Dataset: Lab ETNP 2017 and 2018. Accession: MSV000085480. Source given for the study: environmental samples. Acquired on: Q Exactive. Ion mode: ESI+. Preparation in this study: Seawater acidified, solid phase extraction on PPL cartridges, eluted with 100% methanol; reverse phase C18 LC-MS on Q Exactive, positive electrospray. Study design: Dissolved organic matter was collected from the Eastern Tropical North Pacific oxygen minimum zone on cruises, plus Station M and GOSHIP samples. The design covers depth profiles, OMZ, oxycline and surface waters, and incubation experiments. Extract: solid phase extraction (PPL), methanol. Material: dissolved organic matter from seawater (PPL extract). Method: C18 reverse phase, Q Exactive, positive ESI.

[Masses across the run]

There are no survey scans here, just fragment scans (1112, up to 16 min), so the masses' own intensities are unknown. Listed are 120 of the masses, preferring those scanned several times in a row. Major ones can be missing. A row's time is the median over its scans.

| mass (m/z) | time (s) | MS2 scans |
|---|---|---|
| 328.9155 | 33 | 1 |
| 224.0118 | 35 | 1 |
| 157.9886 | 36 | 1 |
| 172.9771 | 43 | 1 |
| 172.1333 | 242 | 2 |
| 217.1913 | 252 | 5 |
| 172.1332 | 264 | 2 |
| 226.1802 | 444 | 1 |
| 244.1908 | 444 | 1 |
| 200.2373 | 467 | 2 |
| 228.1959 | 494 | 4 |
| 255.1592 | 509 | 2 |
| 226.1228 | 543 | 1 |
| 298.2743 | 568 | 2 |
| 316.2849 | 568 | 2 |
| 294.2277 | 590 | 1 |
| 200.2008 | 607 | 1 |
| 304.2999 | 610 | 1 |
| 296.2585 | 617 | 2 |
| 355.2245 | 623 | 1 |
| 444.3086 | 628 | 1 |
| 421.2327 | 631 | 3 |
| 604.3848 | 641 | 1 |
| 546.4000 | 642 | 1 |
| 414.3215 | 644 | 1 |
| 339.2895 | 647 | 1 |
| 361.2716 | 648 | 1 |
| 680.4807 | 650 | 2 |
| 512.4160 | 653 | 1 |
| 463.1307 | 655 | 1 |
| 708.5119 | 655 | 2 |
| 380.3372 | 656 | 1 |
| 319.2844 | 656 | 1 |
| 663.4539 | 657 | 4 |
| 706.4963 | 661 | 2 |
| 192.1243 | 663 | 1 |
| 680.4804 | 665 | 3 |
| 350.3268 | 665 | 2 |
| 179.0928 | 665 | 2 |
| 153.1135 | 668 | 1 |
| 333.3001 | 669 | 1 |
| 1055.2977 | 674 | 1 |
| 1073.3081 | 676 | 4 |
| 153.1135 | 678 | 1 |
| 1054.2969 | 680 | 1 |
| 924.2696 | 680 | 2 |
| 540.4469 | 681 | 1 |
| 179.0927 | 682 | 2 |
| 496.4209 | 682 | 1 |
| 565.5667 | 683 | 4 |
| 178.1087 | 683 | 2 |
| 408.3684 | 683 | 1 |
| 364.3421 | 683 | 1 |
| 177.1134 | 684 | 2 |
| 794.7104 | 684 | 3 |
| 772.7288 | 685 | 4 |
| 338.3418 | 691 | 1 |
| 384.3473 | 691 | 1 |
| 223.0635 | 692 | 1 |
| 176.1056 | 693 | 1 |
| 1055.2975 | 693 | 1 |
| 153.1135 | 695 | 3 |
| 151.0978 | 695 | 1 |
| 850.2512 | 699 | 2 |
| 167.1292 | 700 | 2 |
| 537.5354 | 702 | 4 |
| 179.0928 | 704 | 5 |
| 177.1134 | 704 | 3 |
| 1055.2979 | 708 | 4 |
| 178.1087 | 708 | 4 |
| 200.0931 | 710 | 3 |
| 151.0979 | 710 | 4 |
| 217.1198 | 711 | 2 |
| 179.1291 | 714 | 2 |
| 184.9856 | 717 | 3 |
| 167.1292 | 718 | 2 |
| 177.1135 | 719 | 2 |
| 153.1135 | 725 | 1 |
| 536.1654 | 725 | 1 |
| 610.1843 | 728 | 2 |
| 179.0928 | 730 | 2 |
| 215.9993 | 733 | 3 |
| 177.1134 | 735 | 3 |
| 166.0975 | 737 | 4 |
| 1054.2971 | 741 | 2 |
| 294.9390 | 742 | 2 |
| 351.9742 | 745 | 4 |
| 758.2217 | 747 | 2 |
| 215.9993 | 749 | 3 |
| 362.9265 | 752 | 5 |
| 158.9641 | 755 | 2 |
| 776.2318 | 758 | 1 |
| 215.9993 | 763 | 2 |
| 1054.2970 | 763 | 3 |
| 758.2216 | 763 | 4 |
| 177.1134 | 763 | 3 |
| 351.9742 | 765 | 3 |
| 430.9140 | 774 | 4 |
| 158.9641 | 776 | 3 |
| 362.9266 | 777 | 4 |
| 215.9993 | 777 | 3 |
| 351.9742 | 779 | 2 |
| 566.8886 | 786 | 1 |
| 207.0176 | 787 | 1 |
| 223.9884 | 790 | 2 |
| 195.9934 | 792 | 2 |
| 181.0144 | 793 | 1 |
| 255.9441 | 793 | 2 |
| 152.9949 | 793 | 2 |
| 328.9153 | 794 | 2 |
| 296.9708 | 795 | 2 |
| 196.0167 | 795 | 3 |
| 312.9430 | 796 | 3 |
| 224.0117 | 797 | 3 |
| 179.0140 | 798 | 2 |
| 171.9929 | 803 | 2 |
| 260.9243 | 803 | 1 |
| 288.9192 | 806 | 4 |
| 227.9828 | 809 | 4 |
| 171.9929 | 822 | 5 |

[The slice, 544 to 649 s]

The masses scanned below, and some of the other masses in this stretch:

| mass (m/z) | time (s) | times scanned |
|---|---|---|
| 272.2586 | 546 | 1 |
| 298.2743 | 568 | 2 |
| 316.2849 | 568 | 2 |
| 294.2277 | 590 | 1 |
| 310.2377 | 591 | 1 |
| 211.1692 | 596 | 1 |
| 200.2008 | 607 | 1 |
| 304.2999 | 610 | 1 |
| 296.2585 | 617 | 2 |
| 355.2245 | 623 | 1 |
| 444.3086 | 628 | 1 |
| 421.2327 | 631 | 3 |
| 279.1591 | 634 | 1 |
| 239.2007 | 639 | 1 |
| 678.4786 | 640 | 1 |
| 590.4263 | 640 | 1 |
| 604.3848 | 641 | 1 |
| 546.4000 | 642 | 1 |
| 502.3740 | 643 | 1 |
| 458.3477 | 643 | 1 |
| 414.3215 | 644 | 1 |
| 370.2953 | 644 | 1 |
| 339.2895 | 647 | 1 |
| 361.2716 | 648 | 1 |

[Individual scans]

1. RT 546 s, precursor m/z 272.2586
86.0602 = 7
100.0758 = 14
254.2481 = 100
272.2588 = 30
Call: Ion C16H34NO2+, likely [M+H]+ of C16H33NO2; structure open. Confidence 0.81.
Chance of each structure for C16H33NO2 [M+H]+: CCCCCCCCCCCCN1CCOC(O)C1 (in silico) (11%); something else (89%)
Peak assignments: 86.0602: C4H8NO+; 100.0758: C5H10NO+; 254.2481: C16H32NO+ (H2O lost); 272.2588: C16H34NO2+ (precursor)

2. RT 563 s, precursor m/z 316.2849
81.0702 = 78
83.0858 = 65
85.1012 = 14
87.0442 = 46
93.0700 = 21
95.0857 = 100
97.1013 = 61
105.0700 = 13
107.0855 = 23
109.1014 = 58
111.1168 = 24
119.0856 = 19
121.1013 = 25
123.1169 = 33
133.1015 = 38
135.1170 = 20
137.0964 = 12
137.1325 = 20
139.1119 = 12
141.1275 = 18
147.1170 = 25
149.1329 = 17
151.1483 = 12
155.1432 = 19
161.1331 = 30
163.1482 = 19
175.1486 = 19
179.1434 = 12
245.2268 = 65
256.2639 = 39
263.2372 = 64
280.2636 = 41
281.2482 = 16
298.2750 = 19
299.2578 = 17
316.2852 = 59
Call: Ion formula C18H38NO3+; adduct and structure open. Confidence 1.00.
Peak assignments: 81.0702: C6H9+; 83.0858: C6H11+; 85.1012: C6H13+; 87.0442: C4H7O2+; 93.0700: C7H9+; 95.0857: C7H11+; 97.1013: C7H13+; 105.0700: C8H9+; 107.0855: C8H11+; 109.1014: C8H13+; 111.1168: C8H15+; 119.0856: C9H11+; 121.1013: C9H13+; 123.1169: C9H15+; 133.1015: C10H13+; 135.1170: C10H15+; 137.0964: C9H13O+; 137.1325: C10H17+; 139.1119: C9H15O+; 141.1275: C9H17O+; 147.1170: C11H15+; 149.1329: C11H17+; 151.1483: C11H19+; 155.1432: C10H19O+; 161.1331: C12H17+; 163.1482: C12H19+; 245.2268: C18H29+; 256.2639: C16H34NO+ (C2H4O2 lost); 263.2372: C18H31O+ (2 H2O + NH3 lost); 280.2636: C18H34NO+ (2 H2O lost); 281.2482: C18H33O2+ (H2O + NH3 lost); 298.2750: C18H36NO2+ (H2O lost); 299.2578: C18H35O3+ (NH3 lost); 316.2852: C18H38NO3+ (precursor)

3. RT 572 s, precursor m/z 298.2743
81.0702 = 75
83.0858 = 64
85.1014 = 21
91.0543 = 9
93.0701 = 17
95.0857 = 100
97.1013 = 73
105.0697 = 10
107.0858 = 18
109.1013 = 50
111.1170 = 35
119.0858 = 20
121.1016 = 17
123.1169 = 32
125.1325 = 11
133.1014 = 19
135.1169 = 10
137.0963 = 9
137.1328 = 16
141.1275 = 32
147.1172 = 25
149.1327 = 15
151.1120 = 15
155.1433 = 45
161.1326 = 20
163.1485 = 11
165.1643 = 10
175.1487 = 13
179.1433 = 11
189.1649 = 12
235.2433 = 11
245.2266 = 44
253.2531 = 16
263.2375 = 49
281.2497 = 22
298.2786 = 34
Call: Ion formula C18H36NO2+; adduct and structure open. Confidence 1.00. Likely class: Fatty Acyls.
Peak assignments: 81.0702: C6H9+; 83.0858: C6H11+; 85.1014: C6H13+; 91.0543: C7H7+; 93.0701: C7H9+; 95.0857: C7H11+; 97.1013: C7H13+; 105.0697: C8H9+; 107.0858: C8H11+; 109.1013: C8H13+; 111.1170: C8H15+; 119.0858: C9H11+; 121.1016: C9H13+; 123.1169: C9H15+; 125.1325: C9H17+; 133.1014: C10H13+; 135.1169: C10H15+; 137.0963: C9H13O+; 137.1328: C10H17+; 141.1275: C9H17O+; 147.1172: C11H15+; 149.1327: C11H17+; 151.1120: C10H15O+; 155.1433: C10H19O+; 161.1326: C12H17+; 163.1485: C12H19+; 165.1643: C12H21+; 235.2433: C17H31+ (CH5NO2 lost); 245.2266: C18H29+ (2 H2O + NH3 lost); 253.2531: C17H33O+ (CH3NO lost); 263.2375: C18H31O+ (H2O + NH3 lost)

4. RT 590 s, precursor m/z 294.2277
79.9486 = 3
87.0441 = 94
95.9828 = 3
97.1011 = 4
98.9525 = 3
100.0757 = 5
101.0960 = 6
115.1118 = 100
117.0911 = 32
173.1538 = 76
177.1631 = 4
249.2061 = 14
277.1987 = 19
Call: Ion C14H32NO5+, likely [M+NH4]+ of C14H28O5; structure open. Confidence 0.98.
Chance of each structure for C14H28O5 [M+NH4]+: 2-[2-(2-butoxypropoxy)propoxy]propyl formate, CCCCOC(C)COC(C)COC(C)COC=O (9%); CCCCOCC(C)OCC(C)OCC(C)OC=O (in silico) (7%); CCCCOCCCOCCCOCCCOC=O (in silico) (3%); 2-[2-(2-butan-2-yloxypropoxy)propoxy]propyl formate, CCC(C)OC(C)COC(C)COC(C)COC=O (3%); something else (78%)
Peak assignments: 87.0441: C4H7O2+; 97.1011: C7H13+; 101.0960: C6H13O+; 115.1118: C7H15O+; 117.0911: C6H13O2+; 173.1538: C10H21O2+; 249.2061: C13H29O4+ (CH3NO lost)

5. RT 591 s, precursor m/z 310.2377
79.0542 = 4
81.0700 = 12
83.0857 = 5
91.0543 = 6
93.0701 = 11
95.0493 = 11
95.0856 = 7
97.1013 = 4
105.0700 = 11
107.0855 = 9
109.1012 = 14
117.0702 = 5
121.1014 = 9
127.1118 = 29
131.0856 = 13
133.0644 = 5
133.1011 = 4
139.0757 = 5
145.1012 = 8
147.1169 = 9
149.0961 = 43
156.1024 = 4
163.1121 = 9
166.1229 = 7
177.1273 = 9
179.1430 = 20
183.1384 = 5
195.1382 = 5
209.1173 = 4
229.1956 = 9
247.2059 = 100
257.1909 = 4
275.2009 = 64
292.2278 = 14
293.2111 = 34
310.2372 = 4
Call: Ion formula C18H32NO3+; adduct and structure open. Confidence 1.00.
Peak assignments: 79.0542: C6H7+; 81.0700: C6H9+; 83.0857: C6H11+; 91.0543: C7H7+; 93.0701: C7H9+; 95.0493: C6H7O+; 95.0856: C7H11+; 105.0700: C8H9+; 107.0855: C8H11+; 109.1012: C8H13+; 117.0702: C9H9+; 121.1014: C9H13+; 127.1118: C8H15O+; 131.0856: C10H11+; 133.0644: C9H9O+; 133.1011: C10H13+; 139.0757: C8H11O2+; 145.1012: C11H13+; 147.1169: C11H15+; 149.0961: C10H13O+; 156.1024: C8H14NO2+; 163.1121: C11H15O+; 166.1229: C10H16NO+; 177.1273: C12H17O+; 179.1430: C12H19O+; 183.1384: C11H19O2+; 195.1382: C12H19O2+; 209.1173: C12H17O3+; 229.1956: C17H25+; 247.2059: C17H27O+ (CH5NO2 lost); 275.2009: C18H27O2+ (H2O + NH3 lost); 292.2278: C18H30NO2+ (H2O lost); 293.2111: C18H29O3+ (NH3 lost); 310.2372: C18H32NO3+ (precursor)

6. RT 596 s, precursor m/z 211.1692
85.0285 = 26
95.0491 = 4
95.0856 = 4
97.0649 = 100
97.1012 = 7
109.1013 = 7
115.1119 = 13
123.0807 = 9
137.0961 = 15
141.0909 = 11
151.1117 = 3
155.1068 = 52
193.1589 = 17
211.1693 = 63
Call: Ion formula C13H23O2+; adduct and structure open. Confidence 1.00.
Peak assignments: 85.0285: C4H5O2+; 95.0856: C7H11+; 97.0649: C6H9O+; 97.1012: C7H13+; 109.1013: C8H13+; 115.1119: C7H15O+ (C6H8O lost); 123.0807: C8H11O+ (C5H12O lost); 137.0961: C9H13O+ (C4H10O lost); 141.0909: C8H13O2+ (C5H10 lost); 155.1068: C9H15O2+ (C4H8 lost); 193.1589: C13H21O+ (H2O lost); 211.1693: C13H23O2+ (precursor)

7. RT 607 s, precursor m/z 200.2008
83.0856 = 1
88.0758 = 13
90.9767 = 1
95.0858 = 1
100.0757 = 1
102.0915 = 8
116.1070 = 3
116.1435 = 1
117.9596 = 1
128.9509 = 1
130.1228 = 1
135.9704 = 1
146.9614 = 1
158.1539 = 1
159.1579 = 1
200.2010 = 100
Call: Ion C12H26NO+, likely [M+H]+ of C12H25NO; structure open. Confidence 1.00.
Chance of each structure for C12H25NO [M+H]+: Dodecanamide, CCCCCCCCCCCC(N)=O (44%); N,N-Dimethyldecanamide, CCCCCCCCCC(=O)N(C)C (5%); something else (51%)
Peak assignments: 83.0856: C6H11+; 88.0758: C4H10NO+; 95.0858: C7H11+; 100.0757: C5H10NO+; 102.0915: C5H12NO+ (C7H14 lost); 116.1070: C6H14NO+ (C6H12 lost); 116.1435: C7H18N+ (C5H8O lost); 130.1228: C7H16NO+ (C5H10 lost); 158.1539: C9H20NO+ (C3H6 lost); 200.2010: C12H26NO+ (precursor)

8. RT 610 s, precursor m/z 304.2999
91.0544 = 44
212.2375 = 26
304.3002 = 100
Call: Ion formula C21H38N+; adduct and structure open. Confidence 1.00. Likely class: Benzene and substituted derivatives.
Peak assignments: 91.0544: C7H7+; 212.2375: C14H30N+ (C7H8 lost); 304.3002: C21H38N+ (precursor)

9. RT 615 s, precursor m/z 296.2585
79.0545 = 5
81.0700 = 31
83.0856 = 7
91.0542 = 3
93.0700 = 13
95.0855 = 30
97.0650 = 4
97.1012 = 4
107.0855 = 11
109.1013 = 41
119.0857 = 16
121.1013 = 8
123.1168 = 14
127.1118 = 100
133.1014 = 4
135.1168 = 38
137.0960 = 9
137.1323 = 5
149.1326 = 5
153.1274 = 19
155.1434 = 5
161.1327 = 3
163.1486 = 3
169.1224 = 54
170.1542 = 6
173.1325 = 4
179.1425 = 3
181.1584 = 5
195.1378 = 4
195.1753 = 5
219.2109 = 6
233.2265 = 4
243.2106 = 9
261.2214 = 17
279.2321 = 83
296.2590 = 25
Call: Ion formula C18H34NO2+; adduct and structure open. Confidence 0.98.
Peak assignments: 79.0545: C6H7+; 81.0700: C6H9+; 83.0856: C6H11+; 93.0700: C7H9+; 95.0855: C7H11+; 107.0855: C8H11+; 109.1013: C8H13+; 119.0857: C9H11+; 121.1013: C9H13+; 123.1168: C9H15+; 127.1118: C8H15O+; 133.1014: C10H13+; 135.1168: C10H15+; 137.0960: C9H13O+; 137.1323: C10H17+; 149.1326: C11H17+; 153.1274: C10H17O+; 155.1434: C10H19O+; 169.1224: C10H17O2+; 170.1542: C10H20NO+; 181.1584: C12H21O+; 195.1753: C13H23O+; 219.2109: C16H27+ (C2H7NO2 lost); 233.2265: C17H29+ (CH5NO2 lost); 243.2106: C18H27+ (2 H2O + NH3 lost); 261.2214: C18H29O+ (H2O + NH3 lost); 279.2321: C18H31O2+ (NH3 lost); 296.2590: C18H34NO2+ (precursor)

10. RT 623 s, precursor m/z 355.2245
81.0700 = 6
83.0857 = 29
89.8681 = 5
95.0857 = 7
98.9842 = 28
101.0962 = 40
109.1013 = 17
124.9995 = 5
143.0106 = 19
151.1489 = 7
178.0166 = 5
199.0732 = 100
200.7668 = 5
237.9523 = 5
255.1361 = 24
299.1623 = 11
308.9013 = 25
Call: Ion C16H36O6P+, likely [M+H]+ of C16H35O6P; structure open. Confidence 0.97. Likely class: Organic phosphoric acids and derivatives.
Chance of each structure for C16H35O6P [M+H]+: CCCCOCCOP(=O)(OCCCC)OCCOCCCC (in silico) (22%); something else (78%)
Peak assignments: 81.0700: C6H9+; 83.0857: C6H11+; 95.0857: C7H11+; 98.9842: H4O4P+; 101.0962: C6H13O+; 109.1013: C8H13+; 124.9995: C2H6O4P+; 143.0106: C2H8O5P+; 151.1489: C11H19+; 199.0732: C6H16O5P+; 255.1361: C10H24O5P+; 299.1623: C12H28O6P+ (C4H8 lost)

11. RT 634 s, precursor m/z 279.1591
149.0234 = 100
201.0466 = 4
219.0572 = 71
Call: Ion C16H23O4+, likely [M+H]+ of C16H22O4; structure open. Confidence 0.90. Likely class: Benzene and substituted derivatives.
Chance of each structure for C16H22O4 [M+H]+: Dibutyl phthalate, CCCCOC(=O)c1ccccc1C(=O)OCCCC (27%); Diisobutyl phthalate, CC(C)COC(=O)c1ccccc1C(=O)OCC(C)C (6%); Octyl hydrogen phthalate, CCCCCCCCOC(=O)c1ccccc1C(=O)O (4%); something else (63%)
Peak assignments: 149.0234: C8H5O3+

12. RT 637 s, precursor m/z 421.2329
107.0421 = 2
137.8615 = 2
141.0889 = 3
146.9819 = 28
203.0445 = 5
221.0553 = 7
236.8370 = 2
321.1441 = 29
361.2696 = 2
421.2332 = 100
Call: Ion C18H39NaO7P+, likely [M+Na]+ of C18H39O7P; structure open. Confidence 1.00.
Chance of each structure for C18H39O7P [M+Na]+: Tri(butoxyethyl)phosphate, CCCCOCCOP(=O)(OCCOCCCC)OCCOCCCC (17%); something else (83%)
Peak assignments: 141.0889: C6H14NaO2+; 146.9819: C2H5NaO4P+; 203.0445: C6H13NaO4P+; 221.0553: C6H15NaO5P+; 321.1441: C12H27NaO6P+; 421.2332: C18H39NaO7P+ (precursor)

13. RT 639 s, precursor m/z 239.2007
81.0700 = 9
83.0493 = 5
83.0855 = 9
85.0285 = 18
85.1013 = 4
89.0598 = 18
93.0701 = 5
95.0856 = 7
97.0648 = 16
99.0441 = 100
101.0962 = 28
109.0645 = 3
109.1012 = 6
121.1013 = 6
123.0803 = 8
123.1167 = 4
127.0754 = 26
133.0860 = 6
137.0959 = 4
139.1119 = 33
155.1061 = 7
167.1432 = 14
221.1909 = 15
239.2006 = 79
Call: Ion formula C15H27O2+; adduct and structure open. Confidence 1.00.
Peak assignments: 81.0700: C6H9+; 83.0493: C5H7O+; 83.0855: C6H11+; 85.0285: C4H5O2+; 93.0701: C7H9+; 95.0856: C7H11+; 97.0648: C6H9O+; 99.0441: C5H7O2+; 101.0962: C6H13O+; 109.1012: C8H13+; 121.1013: C9H13+; 123.0803: C8H11O+; 123.1167: C9H15+; 127.0754: C7H11O2+; 139.1119: C9H15O+; 155.1061: C9H15O2+ (C6H12 lost); 167.1432: C11H19O+ (C4H8O lost); 221.1909: C15H25O+ (H2O lost); 239.2006: C15H27O2+ (precursor)

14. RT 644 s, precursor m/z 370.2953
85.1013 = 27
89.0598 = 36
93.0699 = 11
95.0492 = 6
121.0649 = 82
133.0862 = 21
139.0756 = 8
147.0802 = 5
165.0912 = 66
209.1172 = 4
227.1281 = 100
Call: Ion C21H40NO4+, likely [M+NH4]+ of C21H36O4; structure open. Confidence 0.99. Likely class: Phenol ethers.
Chance of each structure for C21H36O4 [M+NH4]+: CCCCCCC(C)(C)c1ccc(OCCOCCOCCO)cc1 (29%); something else (71%)
Peak assignments: 85.1013: C6H13+; 93.0699: C7H9+; 95.0492: C6H7O+; 121.0649: C8H9O+; 139.0756: C8H11O2+; 147.0802: C10H11O+; 165.0912: C10H13O2+; 227.1281: C12H19O4+

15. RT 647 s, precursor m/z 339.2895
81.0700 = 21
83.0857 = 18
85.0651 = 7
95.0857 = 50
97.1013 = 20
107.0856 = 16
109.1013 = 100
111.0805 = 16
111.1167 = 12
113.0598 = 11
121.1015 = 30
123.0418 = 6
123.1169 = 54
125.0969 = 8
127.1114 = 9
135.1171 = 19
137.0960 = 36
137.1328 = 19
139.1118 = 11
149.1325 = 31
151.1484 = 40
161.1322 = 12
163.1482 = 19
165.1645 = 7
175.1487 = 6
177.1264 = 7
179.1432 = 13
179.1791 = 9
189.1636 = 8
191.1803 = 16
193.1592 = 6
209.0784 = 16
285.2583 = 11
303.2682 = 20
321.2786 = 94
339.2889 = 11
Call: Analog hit: FA 18:2 | [M+H]+ | delta +58.0419 | +C3H6O. (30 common, 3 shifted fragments) Formula C21H38O3, [M+H]+. The scaffold is a hypothesis.
Peak assignments: 81.0700: C6H9+; 83.0857: C6H11+; 95.0857: C7H11+; 97.1013: C7H13+; 107.0856: C8H11+; 109.1013: C8H13+; 111.0805: C7H11O+; 111.1167: C8H15+; 121.1015: C9H13+; 123.1169: C9H15+; 125.0969: C8H13O+; 135.1171: C10H15+; 137.0960: C9H13O+; 137.1328: C10H17+; 139.1118: C9H15O+; 149.1325: C11H17+; 151.1484: C11H19+; 161.1322: C12H17+; 163.1482: C12H19+; 165.1645: C12H21+; 175.1487: C13H19+; 179.1432: C12H19O+; 179.1791: C13H23+; 193.1592: C13H21O+; 303.2682: C21H35O+ (2 H2O lost); 321.2786: C21H37O2+ (H2O lost); 339.2889: C21H39O3+ (precursor)

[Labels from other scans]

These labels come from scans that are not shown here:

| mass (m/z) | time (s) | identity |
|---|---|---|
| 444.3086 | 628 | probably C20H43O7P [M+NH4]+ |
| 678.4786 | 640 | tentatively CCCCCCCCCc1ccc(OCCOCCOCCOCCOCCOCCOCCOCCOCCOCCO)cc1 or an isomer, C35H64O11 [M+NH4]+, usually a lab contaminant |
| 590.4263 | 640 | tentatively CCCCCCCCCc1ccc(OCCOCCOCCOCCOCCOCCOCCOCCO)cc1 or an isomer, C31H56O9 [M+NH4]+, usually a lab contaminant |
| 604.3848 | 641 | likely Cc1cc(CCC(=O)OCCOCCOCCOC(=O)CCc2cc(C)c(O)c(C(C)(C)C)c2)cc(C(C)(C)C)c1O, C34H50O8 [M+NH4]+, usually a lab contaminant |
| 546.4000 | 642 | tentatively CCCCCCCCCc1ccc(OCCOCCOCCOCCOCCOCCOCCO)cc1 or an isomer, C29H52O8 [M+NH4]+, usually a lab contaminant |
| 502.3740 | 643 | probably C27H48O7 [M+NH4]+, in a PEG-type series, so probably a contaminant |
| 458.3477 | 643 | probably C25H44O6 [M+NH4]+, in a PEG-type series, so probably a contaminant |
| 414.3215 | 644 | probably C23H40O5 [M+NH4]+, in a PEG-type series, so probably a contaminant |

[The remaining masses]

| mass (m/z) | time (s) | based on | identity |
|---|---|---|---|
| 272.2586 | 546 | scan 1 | probably C16H33NO2 [M+H]+ |
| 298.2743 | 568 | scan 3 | C18H36NO2+ |
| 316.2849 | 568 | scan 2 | C18H38NO3+ |
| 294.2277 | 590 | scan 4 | probably C14H28O5 [M+NH4]+ |
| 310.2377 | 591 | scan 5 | C18H32NO3+ |
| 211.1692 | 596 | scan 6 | C13H23O2+ |
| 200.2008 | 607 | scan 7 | probably C12H25NO [M+H]+ |
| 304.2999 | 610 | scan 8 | C21H38N+ |
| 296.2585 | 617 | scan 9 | C18H34NO2+ |
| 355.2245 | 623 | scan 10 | probably C16H35O6P [M+H]+ |
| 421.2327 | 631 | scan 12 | probably C18H39O7P [M+Na]+ |
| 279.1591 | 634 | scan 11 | probably C16H22O4 [M+H]+ |
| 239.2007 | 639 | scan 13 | C15H27O2+ |
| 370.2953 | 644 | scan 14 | probably C21H36O4 [M+NH4]+, in a PEG-type series, so probably a contaminant |
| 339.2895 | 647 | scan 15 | probably C21H38O3 [M+H]+ |
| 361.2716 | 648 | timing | probably [M+Na]+ of the molecule that gives 339.2895 (C21H38O3) |

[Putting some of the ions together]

- At 647 s, 2 masses probably come from one molecule, C21H38O3: 339.2895 [M+H]+ and 361.2716 [M+Na]+.